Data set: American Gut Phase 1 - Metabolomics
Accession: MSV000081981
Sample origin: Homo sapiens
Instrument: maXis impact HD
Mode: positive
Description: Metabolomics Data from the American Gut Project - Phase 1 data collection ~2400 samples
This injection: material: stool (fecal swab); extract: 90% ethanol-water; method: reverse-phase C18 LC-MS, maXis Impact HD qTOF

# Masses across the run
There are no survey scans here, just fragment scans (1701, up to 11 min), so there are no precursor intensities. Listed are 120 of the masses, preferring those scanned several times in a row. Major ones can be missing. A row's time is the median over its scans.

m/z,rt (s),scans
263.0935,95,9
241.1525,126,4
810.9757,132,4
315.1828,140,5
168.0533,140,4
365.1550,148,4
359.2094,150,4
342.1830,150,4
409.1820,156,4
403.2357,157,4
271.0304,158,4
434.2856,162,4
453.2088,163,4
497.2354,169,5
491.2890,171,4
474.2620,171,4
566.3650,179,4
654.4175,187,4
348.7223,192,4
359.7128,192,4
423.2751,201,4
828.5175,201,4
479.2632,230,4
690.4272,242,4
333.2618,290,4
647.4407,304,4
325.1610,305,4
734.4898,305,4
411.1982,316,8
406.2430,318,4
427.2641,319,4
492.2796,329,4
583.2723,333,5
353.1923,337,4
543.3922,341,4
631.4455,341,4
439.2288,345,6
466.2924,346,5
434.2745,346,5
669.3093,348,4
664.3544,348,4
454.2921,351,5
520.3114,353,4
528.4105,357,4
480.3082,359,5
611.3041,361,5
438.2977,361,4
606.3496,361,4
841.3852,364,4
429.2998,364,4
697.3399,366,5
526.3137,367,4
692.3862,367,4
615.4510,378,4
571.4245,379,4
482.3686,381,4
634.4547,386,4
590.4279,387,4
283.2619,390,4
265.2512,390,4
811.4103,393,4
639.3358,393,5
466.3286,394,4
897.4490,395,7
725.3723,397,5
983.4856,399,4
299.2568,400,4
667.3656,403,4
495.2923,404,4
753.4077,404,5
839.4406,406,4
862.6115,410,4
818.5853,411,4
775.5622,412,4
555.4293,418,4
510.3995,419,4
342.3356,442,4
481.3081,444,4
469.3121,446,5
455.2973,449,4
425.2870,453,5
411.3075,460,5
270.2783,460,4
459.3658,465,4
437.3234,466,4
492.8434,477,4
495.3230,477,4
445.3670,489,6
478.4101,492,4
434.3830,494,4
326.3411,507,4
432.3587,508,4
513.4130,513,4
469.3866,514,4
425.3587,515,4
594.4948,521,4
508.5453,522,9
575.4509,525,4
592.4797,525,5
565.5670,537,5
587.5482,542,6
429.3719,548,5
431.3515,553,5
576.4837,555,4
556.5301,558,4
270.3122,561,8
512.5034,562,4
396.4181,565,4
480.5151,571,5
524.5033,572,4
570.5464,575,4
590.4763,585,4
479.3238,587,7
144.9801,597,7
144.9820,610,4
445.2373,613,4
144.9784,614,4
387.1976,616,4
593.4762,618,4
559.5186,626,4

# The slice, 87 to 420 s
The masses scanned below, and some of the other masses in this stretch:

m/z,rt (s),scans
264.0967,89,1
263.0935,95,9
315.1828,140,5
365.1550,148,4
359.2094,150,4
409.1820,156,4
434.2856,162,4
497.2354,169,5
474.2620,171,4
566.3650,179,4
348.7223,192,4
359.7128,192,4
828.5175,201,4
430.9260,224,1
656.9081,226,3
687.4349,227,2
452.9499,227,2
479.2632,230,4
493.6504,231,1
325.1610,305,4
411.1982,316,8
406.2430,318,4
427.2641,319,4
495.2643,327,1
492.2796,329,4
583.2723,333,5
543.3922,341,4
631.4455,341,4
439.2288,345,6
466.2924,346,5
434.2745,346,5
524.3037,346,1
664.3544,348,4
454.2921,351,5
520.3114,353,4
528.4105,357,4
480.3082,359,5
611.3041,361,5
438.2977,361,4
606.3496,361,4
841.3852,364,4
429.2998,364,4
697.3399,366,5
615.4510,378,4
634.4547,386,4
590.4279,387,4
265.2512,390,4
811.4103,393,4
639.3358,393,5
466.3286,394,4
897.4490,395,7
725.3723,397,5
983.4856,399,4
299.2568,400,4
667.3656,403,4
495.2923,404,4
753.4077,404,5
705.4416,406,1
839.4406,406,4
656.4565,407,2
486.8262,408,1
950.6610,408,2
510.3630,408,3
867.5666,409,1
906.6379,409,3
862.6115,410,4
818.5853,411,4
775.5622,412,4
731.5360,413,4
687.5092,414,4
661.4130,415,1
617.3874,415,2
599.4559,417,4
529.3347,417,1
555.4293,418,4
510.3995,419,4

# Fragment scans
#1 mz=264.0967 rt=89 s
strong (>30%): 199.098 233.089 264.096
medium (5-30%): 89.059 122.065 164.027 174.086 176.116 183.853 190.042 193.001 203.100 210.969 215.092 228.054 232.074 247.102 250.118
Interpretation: Low-mass fragments fit 89.059 C4H9O2+. Commonly read as 89.059 (polyethylene glycol unit), though other structures fit.

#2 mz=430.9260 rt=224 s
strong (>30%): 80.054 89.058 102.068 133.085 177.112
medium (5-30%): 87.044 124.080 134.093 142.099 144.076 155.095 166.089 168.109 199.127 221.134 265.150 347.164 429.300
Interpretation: Low-mass fragments fit 144.076 C5H10N3O2+, 87.044 C4H7O2+.

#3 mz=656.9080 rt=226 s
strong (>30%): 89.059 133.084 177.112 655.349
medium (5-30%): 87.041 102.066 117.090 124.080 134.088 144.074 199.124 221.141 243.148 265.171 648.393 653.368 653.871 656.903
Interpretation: Low-mass fragments fit 89.059 C4H9O2+. Commonly read as 89.059 (polyethylene glycol unit), though other structures fit.

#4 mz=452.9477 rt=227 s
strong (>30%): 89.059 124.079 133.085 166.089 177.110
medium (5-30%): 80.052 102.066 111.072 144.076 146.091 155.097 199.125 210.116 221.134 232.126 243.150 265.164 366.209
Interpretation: Low-mass fragments fit 144.076 C5H10N3O2+, 89.059 C4H9O2+. Commonly read as 89.059 (polyethylene glycol unit), though other structures fit.

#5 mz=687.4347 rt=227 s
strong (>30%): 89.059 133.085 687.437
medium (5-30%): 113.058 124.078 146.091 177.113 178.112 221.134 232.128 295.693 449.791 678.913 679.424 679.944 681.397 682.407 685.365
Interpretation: Low-mass fragments fit 146.091 C5H12N3O2+, 89.059 C4H9O2+. Commonly read as 89.059 (polyethylene glycol unit), though other structures fit.

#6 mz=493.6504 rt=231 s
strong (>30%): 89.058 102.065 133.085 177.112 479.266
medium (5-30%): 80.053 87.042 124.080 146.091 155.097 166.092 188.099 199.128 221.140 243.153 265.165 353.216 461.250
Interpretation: Unassigned.

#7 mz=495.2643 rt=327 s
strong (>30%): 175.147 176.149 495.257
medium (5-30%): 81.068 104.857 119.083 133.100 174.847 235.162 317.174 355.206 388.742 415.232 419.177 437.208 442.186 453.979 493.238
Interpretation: No confident match or formula.

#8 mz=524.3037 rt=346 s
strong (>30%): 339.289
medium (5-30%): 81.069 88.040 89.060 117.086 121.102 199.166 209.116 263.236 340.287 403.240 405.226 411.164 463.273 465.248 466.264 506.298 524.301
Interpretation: Low-mass fragments fit 121.102 C9H13+, 89.060 C4H9O2+, 88.040 C3H6NO2+.

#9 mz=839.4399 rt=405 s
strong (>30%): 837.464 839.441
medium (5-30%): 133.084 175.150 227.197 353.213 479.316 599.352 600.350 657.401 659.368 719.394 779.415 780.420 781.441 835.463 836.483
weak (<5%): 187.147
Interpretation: Tentative composition C41H68NaO16+. This scan alone may not settle the call.

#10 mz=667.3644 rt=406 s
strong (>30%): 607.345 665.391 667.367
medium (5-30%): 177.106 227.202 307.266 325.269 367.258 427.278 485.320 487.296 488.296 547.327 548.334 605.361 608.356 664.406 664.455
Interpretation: Mass differences fit C2H4O2 to 607.345.

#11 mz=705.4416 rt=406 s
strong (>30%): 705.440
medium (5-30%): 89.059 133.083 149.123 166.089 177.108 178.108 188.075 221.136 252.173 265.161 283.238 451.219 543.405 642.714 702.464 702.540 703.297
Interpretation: Ion formula C34H66NaO13+; adduct and structure open. This scan alone may not settle the call.

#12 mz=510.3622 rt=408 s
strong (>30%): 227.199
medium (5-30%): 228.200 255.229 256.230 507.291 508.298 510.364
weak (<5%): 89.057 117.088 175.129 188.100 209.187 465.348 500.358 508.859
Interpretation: C25H52NO9+; most likely C25H48O9 as [M+NH4]+. No structure assigned. This scan alone may not settle the call.
Peaks: 227.199 C14H27O2+; 510.364 precursor
Ranked candidates for C25H48O9 [M+NH4]+: 34% CCCCCCCCCCCC(=O)OCCOCCOCCOCCOCCOCCC(=O)O; 12% CCCCCCCCCCCC(=O)OCCOCCOCCOCCOCCOCC(=O)OC; 54% something else

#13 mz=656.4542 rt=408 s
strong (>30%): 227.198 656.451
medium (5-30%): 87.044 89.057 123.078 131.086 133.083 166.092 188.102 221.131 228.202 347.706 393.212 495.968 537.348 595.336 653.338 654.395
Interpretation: Ion formula C32H66NO12+; adduct and structure open. This scan alone may not settle the call. Some main peaks are unassigned, so the spectrum may be mixed.

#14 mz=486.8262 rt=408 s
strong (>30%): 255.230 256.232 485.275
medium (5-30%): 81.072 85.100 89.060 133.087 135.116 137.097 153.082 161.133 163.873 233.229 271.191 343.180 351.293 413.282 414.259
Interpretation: Low-mass fragments fit 161.133 C12H17+, 135.116 C10H15+, 89.060 C4H9O2+, 85.100 C6H13+.

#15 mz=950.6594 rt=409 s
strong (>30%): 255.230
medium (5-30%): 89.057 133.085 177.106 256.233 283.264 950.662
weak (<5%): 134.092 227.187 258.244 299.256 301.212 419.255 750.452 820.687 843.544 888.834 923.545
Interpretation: Tentatively CCCCCCCCCCCCCC(=O)OCCOCCOCCOCCOCCOCCOCCOCCOCCOCCOCCOCCOCCOCCOCCOCCO or a related isomer (C46H92O18, [M+NH4]+). This scan alone may not settle the call.
Peaks: 133.085 C6H13O3+; 255.230 C16H31O2+; 950.662 precursor

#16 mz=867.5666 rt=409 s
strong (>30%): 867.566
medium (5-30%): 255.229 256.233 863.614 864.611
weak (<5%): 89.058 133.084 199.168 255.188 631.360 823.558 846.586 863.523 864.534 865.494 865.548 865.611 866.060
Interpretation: Tentative composition C42H84NaO16+. Another ion of the same compound would help confirm this.

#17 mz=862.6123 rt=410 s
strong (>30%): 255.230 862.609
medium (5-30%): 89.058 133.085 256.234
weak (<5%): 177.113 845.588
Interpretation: [M+NH4]+ of C42H84O16; probably CCCCCCCCCCCCCC(=O)OCCOCCOCCOCCOCCOCCOCCOCCOCCOCCOCCOCCOCCOCCO or a near isomer.
Peaks: 133.085 C6H13O3+; 255.230 C16H31O2+; 862.609 precursor

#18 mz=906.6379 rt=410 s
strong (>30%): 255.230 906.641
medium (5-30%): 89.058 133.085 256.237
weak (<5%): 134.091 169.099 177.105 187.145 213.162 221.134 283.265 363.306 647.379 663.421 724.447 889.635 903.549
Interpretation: Tentative composition C44H92NO17+. Another ion of the same compound would help confirm this.

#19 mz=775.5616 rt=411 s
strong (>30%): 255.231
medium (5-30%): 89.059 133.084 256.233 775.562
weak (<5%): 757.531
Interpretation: Tentative composition C39H81O14+. The selected precursor is its M+2 isotope peak.

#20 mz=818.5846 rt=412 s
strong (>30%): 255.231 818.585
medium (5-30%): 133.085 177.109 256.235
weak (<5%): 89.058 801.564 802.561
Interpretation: Tentatively CCCCCCCCCCCCCC(=O)OCCOCCOCCOCCOCCOCCOCCOCCOCCOCCOCCOCCOCCO or a related isomer (C40H80O15, [M+NH4]+). This scan alone may not settle the call.
Peaks: 133.085 C6H13O3+; 255.231 C16H31O2+; 818.585 precursor

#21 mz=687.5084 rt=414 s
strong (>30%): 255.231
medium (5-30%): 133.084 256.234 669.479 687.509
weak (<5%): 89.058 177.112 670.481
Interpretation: C35H73O12+; most likely C35H72O12 as [M+H]+. No structure assigned. Likely class: Organooxygen compounds. The selected precursor is its M+2 isotope peak.

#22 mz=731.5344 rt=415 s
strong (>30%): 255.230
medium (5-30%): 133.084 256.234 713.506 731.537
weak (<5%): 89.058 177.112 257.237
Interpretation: Tentative composition C37H77O13+. The selected precursor is its M+2 isotope peak.

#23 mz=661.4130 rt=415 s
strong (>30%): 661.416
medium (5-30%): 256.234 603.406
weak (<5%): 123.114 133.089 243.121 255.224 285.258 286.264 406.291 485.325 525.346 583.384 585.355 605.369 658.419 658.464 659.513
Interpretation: Ion formula C32H62NaO12+; adduct and structure open. This scan alone may not settle the call.

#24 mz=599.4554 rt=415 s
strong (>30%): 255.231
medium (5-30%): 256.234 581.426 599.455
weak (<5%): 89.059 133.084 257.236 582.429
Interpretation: Tentative composition C31H65O10+. The selected precursor is its M+2 isotope peak.

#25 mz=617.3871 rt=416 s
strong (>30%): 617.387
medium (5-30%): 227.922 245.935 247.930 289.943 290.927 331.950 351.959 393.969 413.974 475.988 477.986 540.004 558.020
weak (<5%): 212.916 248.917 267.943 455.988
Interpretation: Tentative composition C30H58NaO11+. This scan alone may not settle the call.

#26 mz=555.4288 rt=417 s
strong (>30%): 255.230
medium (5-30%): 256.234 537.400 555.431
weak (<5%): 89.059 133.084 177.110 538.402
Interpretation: Candidate ion formulas, none certain: C33H55N4O3+ 0.10.

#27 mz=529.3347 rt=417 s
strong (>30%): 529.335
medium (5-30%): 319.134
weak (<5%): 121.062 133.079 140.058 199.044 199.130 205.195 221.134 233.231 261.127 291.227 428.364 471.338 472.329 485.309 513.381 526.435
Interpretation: Ion formula C26H50NaO9+; adduct and structure open. This scan alone may not settle the call.

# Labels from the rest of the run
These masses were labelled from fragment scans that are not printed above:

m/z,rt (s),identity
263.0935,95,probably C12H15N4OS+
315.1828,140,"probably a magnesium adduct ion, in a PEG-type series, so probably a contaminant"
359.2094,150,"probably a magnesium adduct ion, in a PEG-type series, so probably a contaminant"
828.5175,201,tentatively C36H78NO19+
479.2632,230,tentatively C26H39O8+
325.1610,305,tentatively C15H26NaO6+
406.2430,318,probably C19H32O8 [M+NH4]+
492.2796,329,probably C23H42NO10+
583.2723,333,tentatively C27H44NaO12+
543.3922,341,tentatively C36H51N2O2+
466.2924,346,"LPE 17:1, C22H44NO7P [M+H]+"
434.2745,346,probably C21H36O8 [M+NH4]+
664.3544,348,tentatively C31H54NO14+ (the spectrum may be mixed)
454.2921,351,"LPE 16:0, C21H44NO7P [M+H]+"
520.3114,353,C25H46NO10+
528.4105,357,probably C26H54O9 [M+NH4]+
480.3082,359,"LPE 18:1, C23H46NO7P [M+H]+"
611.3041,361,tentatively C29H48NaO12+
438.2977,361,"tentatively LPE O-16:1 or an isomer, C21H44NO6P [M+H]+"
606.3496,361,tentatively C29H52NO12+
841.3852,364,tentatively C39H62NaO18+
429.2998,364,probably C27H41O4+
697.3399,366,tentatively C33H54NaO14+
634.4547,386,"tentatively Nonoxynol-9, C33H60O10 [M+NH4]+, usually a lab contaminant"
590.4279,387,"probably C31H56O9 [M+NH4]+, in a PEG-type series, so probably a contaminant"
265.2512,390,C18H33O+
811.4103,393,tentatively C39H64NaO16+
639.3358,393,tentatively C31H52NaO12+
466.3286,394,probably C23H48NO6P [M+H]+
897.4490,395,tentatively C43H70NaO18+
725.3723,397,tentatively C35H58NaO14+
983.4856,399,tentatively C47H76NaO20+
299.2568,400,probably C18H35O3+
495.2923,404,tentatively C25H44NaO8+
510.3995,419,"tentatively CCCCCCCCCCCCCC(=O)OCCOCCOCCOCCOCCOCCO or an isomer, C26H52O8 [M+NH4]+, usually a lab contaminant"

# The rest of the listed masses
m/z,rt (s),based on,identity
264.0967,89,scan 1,unlabelled
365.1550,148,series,"likely an ethoxylated polymer, in a series 44.026 Da apart in neutral mass"
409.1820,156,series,"likely an ethoxylated polymer, in a series 44.026 Da apart in neutral mass"
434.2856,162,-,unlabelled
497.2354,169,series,"likely an ethoxylated polymer, in a series 44.026 Da apart in neutral mass"
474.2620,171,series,"likely an ethoxylated polymer, in a series 44.026 Da apart in neutral mass"
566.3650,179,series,"likely an ethoxylated polymer, in a series 44.026 Da apart in neutral mass"
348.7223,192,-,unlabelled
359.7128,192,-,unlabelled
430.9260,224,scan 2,unlabelled
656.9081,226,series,"likely an ethoxylated polymer, in a series 44.026 Da apart in neutral mass"
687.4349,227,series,"likely an ethoxylated polymer, in a series 44.026 Da apart in neutral mass"
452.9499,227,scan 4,unlabelled
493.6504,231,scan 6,unlabelled
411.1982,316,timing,probably [M+Na]+ of the molecule that gives 406.2430 (C19H32O8)
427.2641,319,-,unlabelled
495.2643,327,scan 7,unlabelled
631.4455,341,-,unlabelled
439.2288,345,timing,probably [M+Na]+ of the molecule that gives 434.2745 (C21H36O8)
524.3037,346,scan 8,unlabelled
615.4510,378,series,"likely an ethoxylated polymer, in a series 44.026 Da apart in neutral mass"
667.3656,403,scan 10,unlabelled
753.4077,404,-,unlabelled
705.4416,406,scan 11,"probably C34H66NaO13+, in a PEG-type series, so probably a contaminant"
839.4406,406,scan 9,tentatively C41H68NaO16+
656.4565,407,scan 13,probably C32H66NO12+ (the spectrum may be mixed)
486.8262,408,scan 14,unlabelled
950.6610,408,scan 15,"tentatively CCCCCCCCCCCCCC(=O)OCCOCCOCCOCCOCCOCCOCCOCCOCCOCCOCCOCCOCCOCCOCCOCCO or an isomer, C46H92O18 [M+NH4]+, usually a lab contaminant"
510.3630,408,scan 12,probably C25H48O9 [M+NH4]+
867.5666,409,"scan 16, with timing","probably [M+Na]+ of the molecule that gives 862.6115 (C42H84O16), usually a lab contaminant"
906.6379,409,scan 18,tentatively C44H92NO17+
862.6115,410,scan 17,"likely CCCCCCCCCCCCCC(=O)OCCOCCOCCOCCOCCOCCOCCOCCOCCOCCOCCOCCOCCOCCO or an isomer, C42H84O16 [M+NH4]+, usually a lab contaminant"
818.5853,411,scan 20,"tentatively CCCCCCCCCCCCCC(=O)OCCOCCOCCOCCOCCOCCOCCOCCOCCOCCOCCOCCOCCO or an isomer, C40H80O15 [M+NH4]+, usually a lab contaminant"
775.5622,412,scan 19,perhaps an isotope peak of C39H81O14+
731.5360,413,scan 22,perhaps an isotope peak of C37H77O13+
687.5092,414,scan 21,perhaps an isotope peak of C35H73O12+
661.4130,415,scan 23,"probably C32H62NaO12+, in a PEG-type series, so probably a contaminant"
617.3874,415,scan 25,"tentatively C30H58NaO11+, in a PEG-type series, so probably a contaminant"
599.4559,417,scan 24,perhaps an isotope peak of C31H65O10+
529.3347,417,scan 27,"probably C26H50NaO9+, in a PEG-type series, so probably a contaminant"
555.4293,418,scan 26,unlabelled

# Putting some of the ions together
- At 318 s, 2 masses probably come from one molecule, C19H32O8: 406.2430 [M+NH4]+ and 411.1982 [M+Na]+.
- At 346 s, 2 masses probably come from one molecule, C21H36O8: 434.2745 [M+NH4]+ and 439.2288 [M+Na]+.
- At 410 s, 2 masses probably come from one molecule, likely CCCCCCCCCCCCCC(=O)OCCOCCOCCOCCOCCOCCOCCOCCOCCOCCOCCOCCOCCOCCO or an isomer (C42H84O16), usually a lab contaminant: 862.6115 [M+NH4]+ and 867.5666 [M+Na]+.